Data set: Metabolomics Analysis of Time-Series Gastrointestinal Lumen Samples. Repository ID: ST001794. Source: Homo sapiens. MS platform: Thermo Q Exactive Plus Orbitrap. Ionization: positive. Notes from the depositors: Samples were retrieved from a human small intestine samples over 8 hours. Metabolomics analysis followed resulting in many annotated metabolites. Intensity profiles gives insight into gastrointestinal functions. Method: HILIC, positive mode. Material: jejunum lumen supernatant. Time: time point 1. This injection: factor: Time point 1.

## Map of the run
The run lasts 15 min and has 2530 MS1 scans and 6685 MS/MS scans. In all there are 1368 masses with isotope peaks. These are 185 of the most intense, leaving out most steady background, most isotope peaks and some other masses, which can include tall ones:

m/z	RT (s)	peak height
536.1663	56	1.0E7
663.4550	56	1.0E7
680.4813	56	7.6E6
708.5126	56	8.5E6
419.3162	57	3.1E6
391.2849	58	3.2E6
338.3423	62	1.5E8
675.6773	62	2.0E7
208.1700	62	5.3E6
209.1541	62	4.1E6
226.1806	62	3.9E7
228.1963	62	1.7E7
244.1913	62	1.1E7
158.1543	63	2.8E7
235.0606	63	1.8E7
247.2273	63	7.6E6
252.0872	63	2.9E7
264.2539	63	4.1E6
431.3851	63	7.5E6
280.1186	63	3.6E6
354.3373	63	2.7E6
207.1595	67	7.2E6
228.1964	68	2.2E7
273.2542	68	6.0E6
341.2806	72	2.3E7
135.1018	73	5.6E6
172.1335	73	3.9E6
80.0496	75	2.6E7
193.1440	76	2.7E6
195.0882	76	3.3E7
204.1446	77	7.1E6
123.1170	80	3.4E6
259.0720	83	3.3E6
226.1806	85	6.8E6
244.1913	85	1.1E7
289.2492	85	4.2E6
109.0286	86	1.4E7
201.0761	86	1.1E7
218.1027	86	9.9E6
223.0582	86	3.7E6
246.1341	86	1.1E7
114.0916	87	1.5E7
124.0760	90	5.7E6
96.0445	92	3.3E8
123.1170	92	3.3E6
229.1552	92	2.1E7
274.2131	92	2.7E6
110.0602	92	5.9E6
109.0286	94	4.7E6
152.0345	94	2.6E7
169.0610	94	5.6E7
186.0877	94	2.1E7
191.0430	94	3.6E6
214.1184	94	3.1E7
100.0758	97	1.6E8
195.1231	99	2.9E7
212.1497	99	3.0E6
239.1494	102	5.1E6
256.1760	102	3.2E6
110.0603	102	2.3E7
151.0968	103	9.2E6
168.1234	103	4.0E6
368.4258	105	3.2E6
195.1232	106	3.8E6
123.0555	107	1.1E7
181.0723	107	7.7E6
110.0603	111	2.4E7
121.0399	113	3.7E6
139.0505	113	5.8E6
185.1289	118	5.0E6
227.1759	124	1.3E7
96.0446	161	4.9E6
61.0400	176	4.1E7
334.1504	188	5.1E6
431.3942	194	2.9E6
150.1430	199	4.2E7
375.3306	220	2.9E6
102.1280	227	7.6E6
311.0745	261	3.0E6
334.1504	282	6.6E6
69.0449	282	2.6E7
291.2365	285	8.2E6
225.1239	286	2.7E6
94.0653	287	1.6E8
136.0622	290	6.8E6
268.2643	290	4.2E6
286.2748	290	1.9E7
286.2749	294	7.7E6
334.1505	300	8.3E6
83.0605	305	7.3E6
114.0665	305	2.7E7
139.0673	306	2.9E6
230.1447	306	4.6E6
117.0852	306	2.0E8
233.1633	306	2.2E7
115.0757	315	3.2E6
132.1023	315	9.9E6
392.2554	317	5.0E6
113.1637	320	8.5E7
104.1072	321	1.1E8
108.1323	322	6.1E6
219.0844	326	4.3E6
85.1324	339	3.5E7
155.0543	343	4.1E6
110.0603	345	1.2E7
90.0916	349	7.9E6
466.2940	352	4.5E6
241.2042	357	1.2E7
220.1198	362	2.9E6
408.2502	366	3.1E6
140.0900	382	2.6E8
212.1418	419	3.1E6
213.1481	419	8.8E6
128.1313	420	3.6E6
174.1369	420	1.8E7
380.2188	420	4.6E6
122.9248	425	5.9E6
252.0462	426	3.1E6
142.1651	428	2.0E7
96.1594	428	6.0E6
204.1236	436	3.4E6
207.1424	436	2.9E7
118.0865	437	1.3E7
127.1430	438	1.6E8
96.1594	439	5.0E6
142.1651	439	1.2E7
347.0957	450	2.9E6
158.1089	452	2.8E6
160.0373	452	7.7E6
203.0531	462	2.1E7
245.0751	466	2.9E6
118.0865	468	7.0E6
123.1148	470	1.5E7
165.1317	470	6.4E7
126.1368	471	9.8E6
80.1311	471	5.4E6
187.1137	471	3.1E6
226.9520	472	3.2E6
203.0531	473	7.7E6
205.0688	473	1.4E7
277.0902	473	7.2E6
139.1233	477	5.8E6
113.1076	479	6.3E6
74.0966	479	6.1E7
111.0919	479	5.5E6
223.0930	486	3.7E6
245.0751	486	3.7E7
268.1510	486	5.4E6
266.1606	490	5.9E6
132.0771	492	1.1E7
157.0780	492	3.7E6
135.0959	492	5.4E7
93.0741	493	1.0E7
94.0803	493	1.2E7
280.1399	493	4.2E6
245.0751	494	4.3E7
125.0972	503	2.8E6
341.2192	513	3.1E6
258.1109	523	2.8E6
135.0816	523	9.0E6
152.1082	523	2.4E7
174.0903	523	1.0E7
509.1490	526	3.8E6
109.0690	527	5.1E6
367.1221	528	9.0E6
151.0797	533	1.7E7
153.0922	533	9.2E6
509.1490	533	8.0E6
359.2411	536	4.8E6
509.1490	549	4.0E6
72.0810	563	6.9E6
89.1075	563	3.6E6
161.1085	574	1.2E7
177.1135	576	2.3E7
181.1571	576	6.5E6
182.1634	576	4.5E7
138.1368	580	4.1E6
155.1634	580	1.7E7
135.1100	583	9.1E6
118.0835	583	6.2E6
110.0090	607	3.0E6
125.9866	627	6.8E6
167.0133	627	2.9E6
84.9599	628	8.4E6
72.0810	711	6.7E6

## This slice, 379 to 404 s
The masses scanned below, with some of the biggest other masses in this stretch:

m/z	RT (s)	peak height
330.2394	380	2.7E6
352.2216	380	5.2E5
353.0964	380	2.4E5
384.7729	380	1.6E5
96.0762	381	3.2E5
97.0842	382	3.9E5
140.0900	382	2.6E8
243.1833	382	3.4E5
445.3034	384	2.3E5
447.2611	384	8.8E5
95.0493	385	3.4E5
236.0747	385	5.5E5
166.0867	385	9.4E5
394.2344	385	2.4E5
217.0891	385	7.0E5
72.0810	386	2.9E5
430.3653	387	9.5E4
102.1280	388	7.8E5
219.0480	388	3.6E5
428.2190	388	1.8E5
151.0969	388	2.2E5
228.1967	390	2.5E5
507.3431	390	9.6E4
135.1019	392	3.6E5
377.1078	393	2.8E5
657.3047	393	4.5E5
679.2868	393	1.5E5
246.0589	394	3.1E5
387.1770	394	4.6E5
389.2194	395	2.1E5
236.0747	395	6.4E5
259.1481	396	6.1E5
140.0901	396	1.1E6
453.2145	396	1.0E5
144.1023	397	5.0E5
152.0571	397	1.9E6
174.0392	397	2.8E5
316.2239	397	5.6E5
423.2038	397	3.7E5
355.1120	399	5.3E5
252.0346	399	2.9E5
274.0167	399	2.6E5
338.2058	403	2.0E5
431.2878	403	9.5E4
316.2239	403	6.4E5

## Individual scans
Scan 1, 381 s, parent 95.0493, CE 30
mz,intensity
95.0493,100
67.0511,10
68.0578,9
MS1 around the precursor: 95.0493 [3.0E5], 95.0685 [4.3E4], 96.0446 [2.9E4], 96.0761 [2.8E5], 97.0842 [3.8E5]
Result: Ion formula probably C6H7O+. A better scan would help confirm this.

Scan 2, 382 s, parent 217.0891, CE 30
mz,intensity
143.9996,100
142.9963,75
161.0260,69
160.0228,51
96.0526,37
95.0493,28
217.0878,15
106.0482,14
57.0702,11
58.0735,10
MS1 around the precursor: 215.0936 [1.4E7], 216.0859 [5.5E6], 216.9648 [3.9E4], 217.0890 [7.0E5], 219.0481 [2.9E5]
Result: Reads as magnesium adduct ion (MgC4H16N3O4Na+). (p = 0.55)

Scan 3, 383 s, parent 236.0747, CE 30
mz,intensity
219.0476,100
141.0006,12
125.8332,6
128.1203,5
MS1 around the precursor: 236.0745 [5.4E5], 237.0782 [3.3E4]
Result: Ion formula probably C12H14NO2S+. (p = 0.85).
Assigned peaks: 141.0006: C6H5O2S+ (loss of C6H9N); 219.0476: C12H11O2S+ (loss of NH3)

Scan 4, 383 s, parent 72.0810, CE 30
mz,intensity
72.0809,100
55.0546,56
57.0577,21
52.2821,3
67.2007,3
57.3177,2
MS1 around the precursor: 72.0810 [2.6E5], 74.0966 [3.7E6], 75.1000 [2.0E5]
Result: C4H10N+; most likely C4H9N as [M+H]+. No structure assigned. (p = 0.92).
Assigned peaks: 55.0546: C4H7+ (loss of NH3); 72.0809: C4H10N+ precursor
Possible structures (probability): Pyrrolidine, C1CCNC1 as [M+H]+, p=0.25; 1-amino-2-methylpropan-2-ol, CC(C)(O)CN as [M+H-H2O]+, p=0.05; not listed, p=0.70

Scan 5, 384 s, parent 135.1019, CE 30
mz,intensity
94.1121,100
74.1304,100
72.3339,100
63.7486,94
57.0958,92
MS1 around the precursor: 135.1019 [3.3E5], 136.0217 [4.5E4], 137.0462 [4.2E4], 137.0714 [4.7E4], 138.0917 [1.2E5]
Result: Composition C6H15O3+; not identified further. A better scan would help confirm this. Much of the strong signal is not assigned to this ion.

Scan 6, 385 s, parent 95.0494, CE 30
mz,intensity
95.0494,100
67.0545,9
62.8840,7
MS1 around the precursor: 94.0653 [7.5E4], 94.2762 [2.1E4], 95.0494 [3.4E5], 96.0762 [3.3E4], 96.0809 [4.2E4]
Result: [M+H]+ of C6H6O; best candidate, uncertain: Phenol, Oc1ccccc1. A better scan would help confirm this. (p = 0.64).
Assigned peaks: 67.0545: C5H7+ (loss of CO); 95.0494: C6H7O+ precursor
Possible structures for C6H6O [M+H]+ (probability): Phenol, Oc1ccccc1, p=0.64; bicyclo[2.2.0]hex-5-en-2-one, O=C1CC2C=CC12, p=0.03; not listed, p=0.33

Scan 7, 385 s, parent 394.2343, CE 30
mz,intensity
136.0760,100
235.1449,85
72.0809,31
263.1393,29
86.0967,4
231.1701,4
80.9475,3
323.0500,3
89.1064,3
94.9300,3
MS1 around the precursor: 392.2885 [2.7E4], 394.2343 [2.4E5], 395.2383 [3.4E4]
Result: C20H32N3O5+; most likely C20H31N3O5 as [M+H]+. No structure assigned. (p = 0.96).
Assigned peaks: 72.0809: C4H10N+; 86.0967: C5H12N+; 136.0760: C8H10NO+; 235.1449: C13H19N2O2+ (loss of C7H13NO3); 263.1393: C14H19N2O3+ (loss of C6H13NO2)
Possible structures for C20H31N3O5 [M+H]+ (probability): Tyr-Val-Leu, CC(C)CC(NC(=O)C(NC(=O)C(N)Cc1ccc(O)cc1)C(C)C)C(=O)O, p=0.11; Tyr-Val-Ile, CCC(C)C(NC(=O)C(NC(=O)C(N)Cc1ccc(O)cc1)C(C)C)C(=O)O, p=0.07; not listed, p=0.82

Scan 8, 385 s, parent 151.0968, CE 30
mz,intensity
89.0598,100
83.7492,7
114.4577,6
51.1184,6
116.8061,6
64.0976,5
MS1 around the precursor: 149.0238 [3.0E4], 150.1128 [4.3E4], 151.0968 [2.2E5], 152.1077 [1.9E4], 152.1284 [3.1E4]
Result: C6H15O4+; most likely C6H14O4 as [M+H]+. No structure assigned. A better scan would help confirm this. (p = 0.89).
Assigned peaks: 89.0598: C4H9O2+ (loss of C2H6O2)
Possible structures for C6H14O4 [M+H]+ (probability): Triethylene glycol, OCCOCCOCCO, p=0.44; not listed, p=0.56

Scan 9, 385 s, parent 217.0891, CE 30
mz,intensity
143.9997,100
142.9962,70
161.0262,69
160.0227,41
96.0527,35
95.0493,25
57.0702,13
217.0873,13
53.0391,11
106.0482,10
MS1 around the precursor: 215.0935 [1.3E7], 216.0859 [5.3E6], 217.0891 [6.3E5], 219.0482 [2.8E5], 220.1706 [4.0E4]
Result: Reads as magnesium adduct ion (MgC4H16N3O4Na+). (p = 0.55)

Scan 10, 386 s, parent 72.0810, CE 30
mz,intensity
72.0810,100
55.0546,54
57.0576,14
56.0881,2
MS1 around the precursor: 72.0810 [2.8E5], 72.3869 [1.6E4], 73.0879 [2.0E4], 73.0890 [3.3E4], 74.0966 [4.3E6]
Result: Composition C4H10N+; not identified further. (p = 1.00).
Assigned peaks: 55.0546: C4H7+ (loss of NH3); 72.0810: C4H10N+ precursor

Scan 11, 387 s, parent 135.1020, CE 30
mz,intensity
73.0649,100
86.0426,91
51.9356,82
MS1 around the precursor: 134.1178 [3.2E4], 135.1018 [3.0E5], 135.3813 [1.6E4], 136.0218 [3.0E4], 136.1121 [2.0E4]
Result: C6H15O3+; most likely C6H14O3 as [M+H]+. No structure assigned. Much of the strong signal is not assigned to this ion.

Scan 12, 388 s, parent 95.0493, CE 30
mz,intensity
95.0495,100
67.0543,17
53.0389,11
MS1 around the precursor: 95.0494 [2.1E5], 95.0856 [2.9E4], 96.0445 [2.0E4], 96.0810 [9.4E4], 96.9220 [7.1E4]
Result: C6H7O+; most likely C6H6O as [M+H]+. No structure assigned. (p = 0.86).
Assigned peaks: 53.0389: C4H5+ (loss of C2H2O); 67.0543: C5H7+ (loss of CO); 95.0495: C6H7O+ precursor
Possible structures for C6H6O [M+H]+ (probability): Phenol, Oc1ccccc1, p=0.41; bicyclo[2.2.0]hex-5-en-2-one, O=C1CC2C=CC12, p=0.04; not listed, p=0.55

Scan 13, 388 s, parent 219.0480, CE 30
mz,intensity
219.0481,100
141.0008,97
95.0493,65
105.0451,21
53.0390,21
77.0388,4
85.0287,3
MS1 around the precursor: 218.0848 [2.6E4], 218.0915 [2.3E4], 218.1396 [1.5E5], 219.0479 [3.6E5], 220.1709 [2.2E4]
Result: Composition C12H11O2S+; not identified further. (p = 1.00). Class: Benzene and substituted derivatives.
Assigned peaks: 53.0390: C4H5+ (loss of C8H6O2S); 95.0493: C6H7O+ (loss of C6H4OS); 141.0008: C6H5O2S+ (loss of C6H6); 219.0481: C12H11O2S+ precursor

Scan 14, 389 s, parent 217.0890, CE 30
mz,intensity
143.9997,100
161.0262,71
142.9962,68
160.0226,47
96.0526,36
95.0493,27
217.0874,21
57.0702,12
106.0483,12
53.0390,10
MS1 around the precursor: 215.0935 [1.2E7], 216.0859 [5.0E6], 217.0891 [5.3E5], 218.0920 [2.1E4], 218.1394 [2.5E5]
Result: Reads as magnesium adduct ion (MgC4H16N3O4Na+). (p = 0.55)

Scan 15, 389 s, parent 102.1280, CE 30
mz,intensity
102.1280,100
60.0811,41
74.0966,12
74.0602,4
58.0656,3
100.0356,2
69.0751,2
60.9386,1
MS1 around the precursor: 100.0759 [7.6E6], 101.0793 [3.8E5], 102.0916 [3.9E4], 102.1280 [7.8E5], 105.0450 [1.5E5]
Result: Composition C6H16N+; not identified further. (p = 1.00). Class: Organonitrogen compounds.
Assigned peaks: 58.0656: C3H8N+ (loss of C3H8); 60.0811: C3H10N+ (loss of C3H6); 74.0966: C4H12N+ (loss of C2H4); 102.1280: C6H16N+ precursor

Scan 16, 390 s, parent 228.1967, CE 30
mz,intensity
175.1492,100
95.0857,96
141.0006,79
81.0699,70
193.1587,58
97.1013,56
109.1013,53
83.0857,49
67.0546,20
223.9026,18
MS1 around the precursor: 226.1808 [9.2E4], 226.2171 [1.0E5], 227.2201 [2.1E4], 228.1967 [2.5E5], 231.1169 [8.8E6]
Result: Composition C13H26NO2+; not identified further. (p = 1.00).
Assigned peaks: 67.0546: C5H7+ (loss of C8H19NO2); 81.0699: C6H9+ (loss of C7H17NO2); 83.0857: C6H11+ (loss of C7H15NO2); 95.0857: C7H11+ (loss of C6H15NO2); 97.1013: C7H13+ (loss of C6H13NO2); 109.1013: C8H13+ (loss of C5H13NO2); 175.1492: C13H19+ (loss of 2 H2O + NH3); 193.1587: C13H21O+ (loss of H2O + NH3)

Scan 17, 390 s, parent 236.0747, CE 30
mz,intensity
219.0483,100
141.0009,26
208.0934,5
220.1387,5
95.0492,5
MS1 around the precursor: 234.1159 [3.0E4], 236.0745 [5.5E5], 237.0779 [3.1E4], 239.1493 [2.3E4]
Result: C12H10O2S, seen as [M+NH4]+; assigned to Diphenylsulfone, O=S(=O)(c1ccccc1)c1ccccc1. (p = 0.95).
Assigned peaks: 95.0492: C6H7O+ (loss of C6H7NOS); 141.0009: C6H5O2S+ (*S(=O)(=O)c1ccccc1); 219.0483: C12H11O2S+ (loss of NH3)
Possible structures for C12H10O2S [M+NH4]+ (probability): Diphenylsulfone, O=S(=O)(c1ccccc1)c1ccccc1, p=0.95; not listed, p=0.05

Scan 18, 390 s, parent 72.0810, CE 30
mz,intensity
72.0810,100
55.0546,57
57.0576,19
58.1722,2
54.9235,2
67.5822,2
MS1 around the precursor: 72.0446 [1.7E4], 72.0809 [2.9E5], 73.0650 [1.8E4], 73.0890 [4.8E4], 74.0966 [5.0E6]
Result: Composition C4H10N+; not identified further. (p = 1.00).
Assigned peaks: 55.0546: C4H7+ (loss of NH3); 72.0810: C4H10N+ precursor

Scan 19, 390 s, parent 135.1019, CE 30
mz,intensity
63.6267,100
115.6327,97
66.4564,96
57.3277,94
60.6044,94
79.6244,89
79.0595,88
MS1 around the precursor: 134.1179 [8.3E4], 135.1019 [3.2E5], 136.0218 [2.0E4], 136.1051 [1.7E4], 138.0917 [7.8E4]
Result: Ion formula probably C6H15O3+. A better scan would help confirm this. Much of the strong signal is not assigned to this ion.

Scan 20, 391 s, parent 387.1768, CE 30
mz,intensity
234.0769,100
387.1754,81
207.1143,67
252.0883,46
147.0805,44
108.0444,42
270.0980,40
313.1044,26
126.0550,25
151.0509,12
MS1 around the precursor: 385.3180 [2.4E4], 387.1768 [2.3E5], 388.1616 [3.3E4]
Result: Ion formula probably C17H27N2O8+.

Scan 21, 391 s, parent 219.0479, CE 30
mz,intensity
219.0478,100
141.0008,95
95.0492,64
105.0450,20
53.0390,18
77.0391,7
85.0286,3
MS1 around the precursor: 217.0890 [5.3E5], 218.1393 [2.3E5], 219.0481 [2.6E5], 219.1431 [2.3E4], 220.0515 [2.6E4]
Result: C12H11O2S+; most likely C12H10O2S as [M+H]+. No structure assigned. (p = 1.00). Class: Benzene and substituted derivatives.
Assigned peaks: 53.0390: C4H5+ (loss of C8H6O2S); 77.0391: C6H5+ (loss of C6H6O2S); 95.0492: C6H7O+ (loss of C6H4OS); 141.0008: C6H5O2S+ (loss of C6H6); 219.0478: C12H11O2S+ precursor
Possible structures for C12H10O2S [M+H]+ (probability): Diphenylsulfone, O=S(=O)(c1ccccc1)c1ccccc1, p=0.45; not listed, p=0.55

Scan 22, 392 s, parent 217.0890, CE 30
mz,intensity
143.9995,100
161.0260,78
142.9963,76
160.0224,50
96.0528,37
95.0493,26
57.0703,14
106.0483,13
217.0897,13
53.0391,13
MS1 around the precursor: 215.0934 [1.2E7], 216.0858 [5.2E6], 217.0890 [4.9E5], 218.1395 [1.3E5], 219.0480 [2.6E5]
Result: Reads as magnesium adduct ion (MgC4H16N3O4Na+). (p = 0.55)

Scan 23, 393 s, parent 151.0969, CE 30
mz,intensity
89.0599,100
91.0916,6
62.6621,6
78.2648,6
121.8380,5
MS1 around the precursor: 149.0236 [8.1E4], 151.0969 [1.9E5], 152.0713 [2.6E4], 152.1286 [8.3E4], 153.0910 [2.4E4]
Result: C6H15O4+; most likely C6H14O4 as [M+H]+. No structure assigned. (p = 0.84).
Assigned peaks: 89.0599: C4H9O2+ (loss of C2H6O2)
Possible structures for C6H14O4 [M+H]+ (probability): Triethylene glycol, OCCOCCOCCO, p=0.41; not listed, p=0.59

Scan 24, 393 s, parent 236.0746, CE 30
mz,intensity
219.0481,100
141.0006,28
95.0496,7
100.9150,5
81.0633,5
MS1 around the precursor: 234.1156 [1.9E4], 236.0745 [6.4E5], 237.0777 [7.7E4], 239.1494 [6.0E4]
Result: C12H10O2S, seen as [M+NH4]+; assigned to Diphenylsulfone, O=S(=O)(c1ccccc1)c1ccccc1. (p = 0.95). Class: Benzene and substituted derivatives.
Assigned peaks: 95.0496: C6H7O+ (loss of C6H7NOS); 141.0006: C6H5O2S+ (*S(=O)(=O)c1ccccc1); 219.0481: C12H11O2S+ (loss of NH3)
Possible structures for C12H10O2S [M+NH4]+ (probability): Diphenylsulfone, O=S(=O)(c1ccccc1)c1ccccc1, p=0.95; not listed, p=0.05

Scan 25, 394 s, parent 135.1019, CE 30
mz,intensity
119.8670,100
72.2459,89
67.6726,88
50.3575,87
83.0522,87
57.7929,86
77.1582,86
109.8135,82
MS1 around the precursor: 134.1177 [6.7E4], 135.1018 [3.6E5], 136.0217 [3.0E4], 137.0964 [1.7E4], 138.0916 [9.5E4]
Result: Composition C6H15O3+; not identified further. A better scan would help confirm this. Much of the strong signal is not assigned to this ion.

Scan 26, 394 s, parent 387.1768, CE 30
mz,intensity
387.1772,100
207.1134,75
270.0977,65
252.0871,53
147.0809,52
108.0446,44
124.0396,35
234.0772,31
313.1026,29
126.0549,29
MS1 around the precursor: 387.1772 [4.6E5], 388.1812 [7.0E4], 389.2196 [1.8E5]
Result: Ion formula probably C17H27N2O8+. (p = 0.66).
Assigned peaks: 108.0446: C6H6NO+; 124.0396: C6H6NO2+; 126.0549: C6H8NO2+; 147.0809: C10H11O+; 207.1134: C11H15N2O2+ (loss of C6H12O6); 252.0871: C12H14NO5+ (loss of C5H13NO3); 270.0977: C12H16NO6+ (loss of C5H11NO2); 387.1772: C17H27N2O8+ precursor

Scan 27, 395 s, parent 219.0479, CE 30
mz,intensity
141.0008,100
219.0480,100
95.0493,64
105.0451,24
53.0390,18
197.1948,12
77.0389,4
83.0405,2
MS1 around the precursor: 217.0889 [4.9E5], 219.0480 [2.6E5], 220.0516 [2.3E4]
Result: C12H11O2S+; most likely C12H10O2S as [M+H]+. No structure assigned. (p = 1.00). Class: Benzene and substituted derivatives.
Assigned peaks: 53.0390: C4H5+ (loss of C8H6O2S); 95.0493: C6H7O+ (loss of C6H4OS); 141.0008: C6H5O2S+ (loss of C6H6); 219.0480: C12H11O2S+ precursor
Possible structures for C12H10O2S [M+H]+ (probability): Diphenylsulfone, O=S(=O)(c1ccccc1)c1ccccc1, p=0.45; not listed, p=0.55

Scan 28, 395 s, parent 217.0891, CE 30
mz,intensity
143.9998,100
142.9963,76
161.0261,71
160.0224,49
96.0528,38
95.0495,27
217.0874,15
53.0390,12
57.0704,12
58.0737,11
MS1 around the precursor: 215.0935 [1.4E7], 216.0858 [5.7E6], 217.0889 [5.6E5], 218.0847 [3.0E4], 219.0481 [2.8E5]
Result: Reads as magnesium adduct ion (MgC4H16N3O4Na+). (p = 0.55)

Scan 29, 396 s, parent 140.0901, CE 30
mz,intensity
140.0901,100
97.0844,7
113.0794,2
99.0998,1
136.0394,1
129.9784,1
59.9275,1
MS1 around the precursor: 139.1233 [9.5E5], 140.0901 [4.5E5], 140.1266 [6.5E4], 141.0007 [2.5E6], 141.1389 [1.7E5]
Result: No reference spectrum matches. No formula scored well. Losses from the precursor: HCN to 113.0794, HNCO to 97.0844.

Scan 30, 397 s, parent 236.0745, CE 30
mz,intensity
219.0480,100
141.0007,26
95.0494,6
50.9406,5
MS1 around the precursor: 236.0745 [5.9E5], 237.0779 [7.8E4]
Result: C12H10O2S, seen as [M+NH4]+; assigned to Diphenylsulfone, O=S(=O)(c1ccccc1)c1ccccc1. (p = 0.95). Class: Benzene and substituted derivatives.
Assigned peaks: 95.0494: C6H7O+ (loss of C6H7NOS); 141.0007: C6H5O2S+ (*S(=O)(=O)c1ccccc1); 219.0480: C12H11O2S+ (loss of NH3)
Possible structures for C12H10O2S [M+NH4]+ (probability): Diphenylsulfone, O=S(=O)(c1ccccc1)c1ccccc1, p=0.95; not listed, p=0.05

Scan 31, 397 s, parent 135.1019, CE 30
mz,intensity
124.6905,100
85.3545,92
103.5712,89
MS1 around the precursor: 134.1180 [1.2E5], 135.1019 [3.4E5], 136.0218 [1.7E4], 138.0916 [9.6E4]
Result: Composition C6H15O3+; not identified further. A better scan would help confirm this. Much of the strong signal is not assigned to this ion.

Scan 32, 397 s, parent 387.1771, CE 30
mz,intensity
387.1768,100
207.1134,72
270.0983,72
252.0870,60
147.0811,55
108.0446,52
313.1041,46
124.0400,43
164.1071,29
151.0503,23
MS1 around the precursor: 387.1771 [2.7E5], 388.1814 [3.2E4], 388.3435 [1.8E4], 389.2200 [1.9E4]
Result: Ion formula probably C17H27N2O8+. (p = 0.66).
Assigned peaks: 108.0446: C6H6NO+; 124.0400: C6H6NO2+; 147.0811: C10H11O+; 151.0503: C7H7N2O2+; 164.1071: C10H14NO+; 207.1134: C11H15N2O2+ (loss of C6H12O6); 252.0870: C12H14NO5+ (loss of C5H13NO3); 270.0983: C12H16NO6+ (loss of C5H11NO2); 313.1041: C13H17N2O7+ (loss of C4H10O); 387.1768: C17H27N2O8+ precursor

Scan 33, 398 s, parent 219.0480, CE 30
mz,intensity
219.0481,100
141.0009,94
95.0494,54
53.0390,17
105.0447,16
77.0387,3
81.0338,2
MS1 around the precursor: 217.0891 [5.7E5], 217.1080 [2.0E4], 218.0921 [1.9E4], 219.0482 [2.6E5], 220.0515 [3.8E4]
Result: Composition C12H11O2S+; not identified further. (p = 1.00).
Assigned peaks: 53.0390: C4H5+ (loss of C8H6O2S); 95.0494: C6H7O+ (loss of C6H4OS); 141.0009: C6H5O2S+ (loss of C6H6); 219.0481: C12H11O2S+ precursor

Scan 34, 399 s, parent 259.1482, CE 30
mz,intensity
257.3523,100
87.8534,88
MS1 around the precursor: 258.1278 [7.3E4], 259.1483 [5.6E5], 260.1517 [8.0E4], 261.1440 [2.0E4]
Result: Composition C12H23N2O2S+; not identified further. A better scan would help confirm this. Much of the strong signal is not assigned to this ion.

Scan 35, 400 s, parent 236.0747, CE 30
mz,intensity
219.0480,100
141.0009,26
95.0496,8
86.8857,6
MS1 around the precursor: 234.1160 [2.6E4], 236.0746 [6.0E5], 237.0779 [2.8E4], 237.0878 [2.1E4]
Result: C12H10O2S, seen as [M+NH4]+; assigned to Diphenylsulfone, O=S(=O)(c1ccccc1)c1ccccc1. (p = 0.95).
Assigned peaks: 95.0496: C6H7O+ (loss of C6H7NOS); 141.0009: C6H5O2S+ (*S(=O)(=O)c1ccccc1); 219.0480: C12H11O2S+ (loss of NH3)
Possible structures for C12H10O2S [M+NH4]+ (probability): Diphenylsulfone, O=S(=O)(c1ccccc1)c1ccccc1, p=0.95; not listed, p=0.05

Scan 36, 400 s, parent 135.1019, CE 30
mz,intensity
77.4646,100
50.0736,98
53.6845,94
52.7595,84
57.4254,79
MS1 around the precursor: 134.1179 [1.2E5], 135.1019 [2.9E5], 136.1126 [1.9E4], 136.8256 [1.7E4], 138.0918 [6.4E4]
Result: Ion formula probably C6H15O3+. A better scan would help confirm this. Much of the strong signal is not assigned to this ion.

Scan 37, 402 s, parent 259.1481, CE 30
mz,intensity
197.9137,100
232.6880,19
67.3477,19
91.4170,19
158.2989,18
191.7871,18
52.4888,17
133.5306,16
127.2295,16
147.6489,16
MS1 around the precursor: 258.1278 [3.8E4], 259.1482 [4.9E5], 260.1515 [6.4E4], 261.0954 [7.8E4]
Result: Composition C12H23N2O2S+; not identified further. A better scan would help confirm this. Much of the strong signal is not assigned to this ion.

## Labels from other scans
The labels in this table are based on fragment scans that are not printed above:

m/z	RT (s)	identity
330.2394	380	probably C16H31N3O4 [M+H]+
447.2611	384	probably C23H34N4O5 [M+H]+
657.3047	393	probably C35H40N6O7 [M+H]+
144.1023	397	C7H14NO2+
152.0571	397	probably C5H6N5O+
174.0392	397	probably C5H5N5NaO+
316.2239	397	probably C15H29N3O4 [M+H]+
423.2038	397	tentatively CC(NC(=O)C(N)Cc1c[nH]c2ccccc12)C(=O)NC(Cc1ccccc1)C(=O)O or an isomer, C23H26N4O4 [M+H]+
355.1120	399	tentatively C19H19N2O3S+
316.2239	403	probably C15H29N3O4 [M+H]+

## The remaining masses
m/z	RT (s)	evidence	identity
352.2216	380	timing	probably [M+Na]+ of the molecule that gives 330.2394 (C16H31N3O4)
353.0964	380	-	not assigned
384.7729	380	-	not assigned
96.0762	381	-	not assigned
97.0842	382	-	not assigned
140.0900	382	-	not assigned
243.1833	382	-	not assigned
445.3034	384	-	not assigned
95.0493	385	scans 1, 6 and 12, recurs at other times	tentatively Phenol, C6H6O [M+H]+ (perhaps background, or a peak's tail)
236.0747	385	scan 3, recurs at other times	tentatively C12H14NO2S+ (perhaps background, or a peak's tail)
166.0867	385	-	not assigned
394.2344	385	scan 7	probably C20H31N3O5 [M+H]+
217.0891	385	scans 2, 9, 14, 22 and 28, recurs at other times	probably a magnesium adduct ion (perhaps background, or a peak's tail)
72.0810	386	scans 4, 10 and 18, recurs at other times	probably C4H9N [M+H]+ (perhaps background, or a peak's tail)
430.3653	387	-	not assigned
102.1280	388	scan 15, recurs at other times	C6H16N+ (perhaps background, or a peak's tail)
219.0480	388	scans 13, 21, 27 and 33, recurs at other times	probably C12H10O2S [M+H]+ (perhaps background, or a peak's tail)
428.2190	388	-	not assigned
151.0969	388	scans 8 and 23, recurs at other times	probably C6H14O4 [M+H]+ (perhaps background, or a peak's tail)
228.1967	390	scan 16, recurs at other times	C13H26NO2+ (perhaps background, or a peak's tail)
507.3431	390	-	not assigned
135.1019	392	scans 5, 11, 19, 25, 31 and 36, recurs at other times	probably C6H14O3 [M+H]+ (the spectrum may be mixed) (perhaps background, or a peak's tail)
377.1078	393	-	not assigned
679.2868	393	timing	probably [M+Na]+ of the molecule that gives 657.3047 (C35H40N6O7)
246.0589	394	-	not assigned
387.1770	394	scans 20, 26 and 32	tentatively C17H27N2O8+
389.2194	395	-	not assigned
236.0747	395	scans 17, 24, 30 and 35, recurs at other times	Diphenylsulfone, C12H10O2S [M+NH4]+, usually a lab contaminant (perhaps background, or a peak's tail)
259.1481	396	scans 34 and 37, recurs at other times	probably C12H23N2O2S+ (the spectrum may be mixed) (perhaps background, or a peak's tail)
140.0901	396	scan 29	not assigned
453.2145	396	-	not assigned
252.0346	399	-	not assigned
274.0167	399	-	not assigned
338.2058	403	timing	probably [M+Na]+ of the molecule that gives 316.2239 (C15H29N3O4)
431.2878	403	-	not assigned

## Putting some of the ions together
- At 380 s, 2 masses probably come from one molecule, C16H31N3O4: 330.2394 [M+H]+ and 352.2216 [M+Na]+.
- At 393 s, 2 masses probably come from one molecule, C35H40N6O7: 657.3047 [M+H]+ and 679.2868 [M+Na]+.
- At 403 s, 2 masses probably come from one molecule, C15H29N3O4: 316.2239 [M+H]+ and 338.2058 [M+Na]+.